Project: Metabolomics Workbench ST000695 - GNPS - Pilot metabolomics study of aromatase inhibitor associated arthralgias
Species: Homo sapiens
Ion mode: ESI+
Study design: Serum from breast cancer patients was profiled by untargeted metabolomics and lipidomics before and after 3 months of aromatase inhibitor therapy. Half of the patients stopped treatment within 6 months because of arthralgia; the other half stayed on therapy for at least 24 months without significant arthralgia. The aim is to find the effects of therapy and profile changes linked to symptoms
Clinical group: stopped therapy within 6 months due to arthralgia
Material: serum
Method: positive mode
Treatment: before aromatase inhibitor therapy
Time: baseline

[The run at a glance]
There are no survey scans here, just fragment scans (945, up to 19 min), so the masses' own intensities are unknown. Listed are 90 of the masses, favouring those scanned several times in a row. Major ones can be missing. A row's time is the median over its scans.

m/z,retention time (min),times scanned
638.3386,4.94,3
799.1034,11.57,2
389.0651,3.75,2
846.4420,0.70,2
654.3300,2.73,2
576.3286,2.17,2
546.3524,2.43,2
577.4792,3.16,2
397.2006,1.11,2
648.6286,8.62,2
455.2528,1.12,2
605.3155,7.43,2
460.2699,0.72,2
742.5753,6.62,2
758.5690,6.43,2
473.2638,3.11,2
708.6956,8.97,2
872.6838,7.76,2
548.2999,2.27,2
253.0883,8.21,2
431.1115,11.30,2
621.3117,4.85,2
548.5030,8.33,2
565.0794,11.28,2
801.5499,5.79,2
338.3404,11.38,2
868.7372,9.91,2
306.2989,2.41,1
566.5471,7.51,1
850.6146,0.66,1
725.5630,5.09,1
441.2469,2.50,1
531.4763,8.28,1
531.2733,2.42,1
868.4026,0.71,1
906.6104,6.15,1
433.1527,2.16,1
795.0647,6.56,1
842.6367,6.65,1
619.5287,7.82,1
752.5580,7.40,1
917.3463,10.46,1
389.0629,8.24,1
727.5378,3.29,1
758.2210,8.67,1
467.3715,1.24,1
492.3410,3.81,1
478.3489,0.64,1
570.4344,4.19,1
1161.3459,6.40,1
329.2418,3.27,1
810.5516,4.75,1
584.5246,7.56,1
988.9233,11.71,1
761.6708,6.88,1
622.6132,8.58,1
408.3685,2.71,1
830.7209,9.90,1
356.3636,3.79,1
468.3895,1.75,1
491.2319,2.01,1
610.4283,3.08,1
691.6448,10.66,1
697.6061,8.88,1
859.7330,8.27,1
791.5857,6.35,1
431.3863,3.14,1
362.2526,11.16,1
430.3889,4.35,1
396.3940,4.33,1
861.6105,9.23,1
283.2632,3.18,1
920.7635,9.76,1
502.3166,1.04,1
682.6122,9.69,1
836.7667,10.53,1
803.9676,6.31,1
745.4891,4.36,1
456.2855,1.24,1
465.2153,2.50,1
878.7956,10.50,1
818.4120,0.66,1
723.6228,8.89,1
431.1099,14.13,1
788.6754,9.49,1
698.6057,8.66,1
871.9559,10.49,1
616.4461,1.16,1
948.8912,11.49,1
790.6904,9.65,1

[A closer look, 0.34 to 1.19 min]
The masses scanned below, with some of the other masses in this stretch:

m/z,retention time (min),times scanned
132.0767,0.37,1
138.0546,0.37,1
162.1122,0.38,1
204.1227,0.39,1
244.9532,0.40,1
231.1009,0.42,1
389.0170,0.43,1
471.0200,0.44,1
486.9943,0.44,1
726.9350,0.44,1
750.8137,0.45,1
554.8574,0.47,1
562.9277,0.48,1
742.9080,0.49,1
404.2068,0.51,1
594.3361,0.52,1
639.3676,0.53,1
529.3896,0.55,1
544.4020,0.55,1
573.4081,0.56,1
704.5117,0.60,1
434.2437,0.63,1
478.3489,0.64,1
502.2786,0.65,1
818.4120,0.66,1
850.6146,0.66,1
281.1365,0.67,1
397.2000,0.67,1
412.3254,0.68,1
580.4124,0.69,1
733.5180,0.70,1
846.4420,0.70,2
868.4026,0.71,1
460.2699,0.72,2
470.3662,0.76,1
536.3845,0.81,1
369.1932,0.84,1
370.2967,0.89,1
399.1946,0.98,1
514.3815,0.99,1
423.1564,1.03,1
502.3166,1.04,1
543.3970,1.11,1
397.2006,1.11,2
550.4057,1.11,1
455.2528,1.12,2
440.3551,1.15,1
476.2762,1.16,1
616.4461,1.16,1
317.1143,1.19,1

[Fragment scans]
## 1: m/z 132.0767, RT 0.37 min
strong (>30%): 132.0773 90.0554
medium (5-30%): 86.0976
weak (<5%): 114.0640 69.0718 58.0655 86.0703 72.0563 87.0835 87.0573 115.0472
C4H9N3O2, seen as [M+H]+; assigned to Creatine, CN(CC(=O)O)C(=N)N. Estimated probability 0.94. Class: Carboxylic acids and derivatives.
Annotated peaks: 58.0655 C3H8N+ (loss of CH2N2O2); 90.0554 C3H8NO2+ (loss of CH2N2); 132.0773 C4H10N3O2+ (precursor)
Ranked candidates for C4H9N3O2 [M+H]+: 94% Creatine, CN(CC(=O)O)C(=N)N; 6% other

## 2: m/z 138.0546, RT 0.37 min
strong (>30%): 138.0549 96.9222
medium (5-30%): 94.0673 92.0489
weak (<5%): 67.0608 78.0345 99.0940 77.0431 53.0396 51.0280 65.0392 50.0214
Mass differences fit CH2O2 to 92.0489. By mass alone: 92.0489 C6H6N+, 78.0345 C5H4N+. Formula: undetermined. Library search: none.

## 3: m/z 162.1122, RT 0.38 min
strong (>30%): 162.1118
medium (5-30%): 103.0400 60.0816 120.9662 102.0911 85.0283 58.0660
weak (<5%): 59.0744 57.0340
Composition C7H16NO3+; not identified further. Estimated probability 1.00.
Annotated peaks: 57.0340 C3H5O+ (loss of C4H11NO2); 58.0660 C3H8N+ (loss of C4H8O3); 60.0816 C3H10N+ (loss of C4H6O3); 85.0283 C4H5O2+; 102.0911 C5H12NO+ (loss of C2H4O2); 103.0400 C4H7O3+ (loss of C3H9N); 162.1118 C7H16NO3+ (precursor)

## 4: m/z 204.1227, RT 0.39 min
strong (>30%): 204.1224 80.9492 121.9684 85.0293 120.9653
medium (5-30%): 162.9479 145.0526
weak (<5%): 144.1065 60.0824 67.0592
Composition C9H18NO4+; not identified further. A better scan would help confirm this.

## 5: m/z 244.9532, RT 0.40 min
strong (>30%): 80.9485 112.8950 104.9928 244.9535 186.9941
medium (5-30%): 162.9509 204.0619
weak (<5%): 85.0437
Reads as inorganic or metal-containing ion. Estimated probability 0.80.

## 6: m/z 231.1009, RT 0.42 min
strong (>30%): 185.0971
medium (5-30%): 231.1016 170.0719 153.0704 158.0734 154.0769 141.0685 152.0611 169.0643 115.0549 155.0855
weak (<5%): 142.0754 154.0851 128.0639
Ion C14H15O3+, likely [M+H]+ of C14H14O3; structure open. Estimated probability 0.99. Class: Naphthalenes.
Annotated peaks: 115.0549 C9H7+ (loss of C5H8O3); 153.0704 C12H9+ (loss of C2H6O3); 155.0855 C12H11+ (loss of C2H4O3); 158.0734 C11H10O+•; 169.0643 C12H9O+ (loss of C2H6O2); 170.0719 C12H10O+•; 185.0971 C13H13O+ (loss of CH2O2); 231.1016 C14H15O3+ (precursor)

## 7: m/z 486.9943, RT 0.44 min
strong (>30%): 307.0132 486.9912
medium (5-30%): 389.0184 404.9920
Mass differences fit H3PO4 to 389.0184. Formula candidates: C14H16O15PS+ 0.24. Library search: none.

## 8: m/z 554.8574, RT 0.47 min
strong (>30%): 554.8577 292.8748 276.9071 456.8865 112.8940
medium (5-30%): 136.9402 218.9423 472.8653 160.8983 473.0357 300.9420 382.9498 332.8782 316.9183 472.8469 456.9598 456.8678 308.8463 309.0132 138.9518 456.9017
Reads as inorganic or metal-containing ion. Estimated probability 0.80.

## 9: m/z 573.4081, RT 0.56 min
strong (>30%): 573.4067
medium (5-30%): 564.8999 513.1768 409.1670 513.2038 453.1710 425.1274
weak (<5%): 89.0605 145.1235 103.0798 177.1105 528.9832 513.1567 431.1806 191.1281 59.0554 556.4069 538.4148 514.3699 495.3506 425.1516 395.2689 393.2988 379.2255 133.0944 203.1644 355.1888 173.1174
By mass alone: 145.1235 C8H17O2+, 89.0605 C4H9O2+. Formula: undetermined. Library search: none.

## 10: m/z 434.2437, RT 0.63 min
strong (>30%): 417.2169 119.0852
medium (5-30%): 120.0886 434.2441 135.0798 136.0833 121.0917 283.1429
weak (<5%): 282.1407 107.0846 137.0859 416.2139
Formula only (level 4): ion C26H32N3O3+; adduct uncertain.
Annotated peaks: 119.0852 C9H11+; 135.0798 C9H11O+; 283.1429 C17H19N2O2+ (loss of C9H13NO); 417.2169 C26H29N2O3+ (loss of NH3); 434.2441 C26H32N3O3+ (precursor)

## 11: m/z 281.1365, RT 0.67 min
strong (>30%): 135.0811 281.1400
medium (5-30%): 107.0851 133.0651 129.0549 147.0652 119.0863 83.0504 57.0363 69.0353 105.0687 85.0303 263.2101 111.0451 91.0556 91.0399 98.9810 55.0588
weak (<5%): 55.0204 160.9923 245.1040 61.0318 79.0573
Composition C15H21O5+; not identified further. Estimated probability 0.99.
Annotated peaks: 91.0399 C3H7O3+ (loss of C12H14O2); 107.0851 C8H11+ (loss of C7H10O5); 111.0451 C6H7O2+ (loss of C9H14O3); 119.0863 C9H11+ (loss of C6H10O5); 129.0549 C6H9O3+ (loss of C9H12O2); 133.0651 C9H9O+ (loss of C6H12O4); 135.0811 C9H11O+ (loss of C6H10O4); 147.0652 C6H11O4+ (loss of C9H10O); 281.1400 C15H21O5+ (precursor)

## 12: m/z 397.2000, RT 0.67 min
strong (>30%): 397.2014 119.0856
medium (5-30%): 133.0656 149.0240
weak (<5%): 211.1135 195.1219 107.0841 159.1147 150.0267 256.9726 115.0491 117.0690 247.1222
Composition C24H29O5+; not identified further. Estimated probability 0.96.
Annotated peaks: 119.0856 C9H11+; 133.0656 C9H9O+; 149.0240 C8H5O3+; 397.2014 C24H29O5+ (precursor)
Ranked candidates for C24H30O6 [M+H-H2O]+: 21% Dimethyldibenzylidene sorbitol, Cc1ccc(C2OC3COC(c4ccc(C)c(C)c4)OC3C(C(O)CO)O2)cc1C; 7% Cc1ccc(C)c(C2OC3COC(c4cc(C)ccc4C)OC3C(C(O)CO)O2)c1; 72% other

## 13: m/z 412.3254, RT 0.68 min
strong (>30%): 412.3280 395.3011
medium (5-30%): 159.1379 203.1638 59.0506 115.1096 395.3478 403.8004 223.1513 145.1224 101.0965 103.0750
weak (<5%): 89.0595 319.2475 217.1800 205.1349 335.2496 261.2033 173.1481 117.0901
Mass differences fit NH3 to 395.3011. By mass alone: 101.0965 C6H13O+, 89.0595 C4H9O2+. Formula: undetermined. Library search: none.

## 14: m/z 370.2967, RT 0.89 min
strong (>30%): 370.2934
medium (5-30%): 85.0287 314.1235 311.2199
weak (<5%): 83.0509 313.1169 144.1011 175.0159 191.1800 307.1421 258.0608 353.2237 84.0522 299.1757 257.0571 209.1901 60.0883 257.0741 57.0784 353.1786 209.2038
Lipid: CAR 14:1 (C21H39NO4, [M+H]+).
Annotated peaks: 85.0287 C4H5O2+; 191.1800 C14H23+ (loss of C7H17NO4); 209.1901 C14H25O+ (loss of C7H15NO3); 370.2934 C21H40NO4+ (precursor)

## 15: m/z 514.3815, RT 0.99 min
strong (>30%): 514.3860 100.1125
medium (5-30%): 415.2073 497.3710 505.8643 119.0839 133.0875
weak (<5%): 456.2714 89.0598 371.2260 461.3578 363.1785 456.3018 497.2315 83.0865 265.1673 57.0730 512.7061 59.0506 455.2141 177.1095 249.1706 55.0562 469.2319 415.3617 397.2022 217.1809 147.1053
By mass alone: 100.1125 C6H14N+, 89.0598 C4H9O2+, 83.0865 C6H11+. Formula: undetermined. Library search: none.

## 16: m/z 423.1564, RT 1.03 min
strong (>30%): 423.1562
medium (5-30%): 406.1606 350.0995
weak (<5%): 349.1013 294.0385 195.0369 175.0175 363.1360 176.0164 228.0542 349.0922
Composition C23H28KO5+; not identified further. This ion alone may not settle the call.

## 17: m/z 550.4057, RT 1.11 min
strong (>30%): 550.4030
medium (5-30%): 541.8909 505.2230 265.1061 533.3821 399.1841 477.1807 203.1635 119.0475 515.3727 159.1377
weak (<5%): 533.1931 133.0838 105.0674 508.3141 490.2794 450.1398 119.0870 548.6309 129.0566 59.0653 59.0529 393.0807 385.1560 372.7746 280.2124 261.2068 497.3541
Mass differences fit NH3 to 533.3821. Formula: undetermined. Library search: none.

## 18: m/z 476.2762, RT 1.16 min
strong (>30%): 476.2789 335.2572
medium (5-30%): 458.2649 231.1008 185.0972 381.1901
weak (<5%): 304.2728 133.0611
Lipid: LPE 18:3 (C23H42NO7P, [M+H]+).
Annotated peaks: 185.0972 C13H13O+; 335.2572 C21H35O3+ (loss of C2H8NO4P); 458.2649 C23H41NO6P+ (loss of H2O); 476.2789 C23H43NO7P+ (precursor)

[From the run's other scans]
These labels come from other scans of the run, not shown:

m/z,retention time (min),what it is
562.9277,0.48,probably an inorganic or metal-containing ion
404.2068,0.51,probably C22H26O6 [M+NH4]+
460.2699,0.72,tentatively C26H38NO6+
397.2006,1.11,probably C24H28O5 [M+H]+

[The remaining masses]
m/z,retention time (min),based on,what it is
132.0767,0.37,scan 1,"Creatine, C4H9N3O2 [M+H]+"
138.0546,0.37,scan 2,unassigned
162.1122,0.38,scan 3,C7H16NO3+
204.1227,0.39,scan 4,probably C9H18NO4+
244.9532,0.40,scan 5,probably an inorganic or metal-containing ion
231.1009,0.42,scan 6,probably C14H14O3 [M+H]+
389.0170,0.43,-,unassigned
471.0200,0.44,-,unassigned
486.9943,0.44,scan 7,unassigned
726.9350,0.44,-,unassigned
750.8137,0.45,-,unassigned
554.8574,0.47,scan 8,probably an inorganic or metal-containing ion
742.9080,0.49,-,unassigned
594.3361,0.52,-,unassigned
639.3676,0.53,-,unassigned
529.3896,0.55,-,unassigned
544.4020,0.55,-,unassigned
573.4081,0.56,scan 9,unassigned
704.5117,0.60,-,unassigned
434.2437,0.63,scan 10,C26H32N3O3+
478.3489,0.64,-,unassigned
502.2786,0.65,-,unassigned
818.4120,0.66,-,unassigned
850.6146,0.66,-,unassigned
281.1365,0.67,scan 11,C15H21O5+
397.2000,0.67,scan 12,C24H29O5+
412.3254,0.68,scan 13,unassigned
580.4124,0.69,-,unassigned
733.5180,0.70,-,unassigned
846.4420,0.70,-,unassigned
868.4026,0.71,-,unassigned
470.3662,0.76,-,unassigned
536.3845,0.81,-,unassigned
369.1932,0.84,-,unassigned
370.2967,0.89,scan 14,"CAR 14:1, C21H39NO4 [M+H]+"
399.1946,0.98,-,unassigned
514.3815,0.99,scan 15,unassigned
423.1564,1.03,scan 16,probably C23H28KO5+
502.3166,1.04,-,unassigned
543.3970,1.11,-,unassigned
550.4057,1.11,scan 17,unassigned
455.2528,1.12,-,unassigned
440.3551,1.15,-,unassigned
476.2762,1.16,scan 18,"LPE 18:3, C23H42NO7P [M+H]+"
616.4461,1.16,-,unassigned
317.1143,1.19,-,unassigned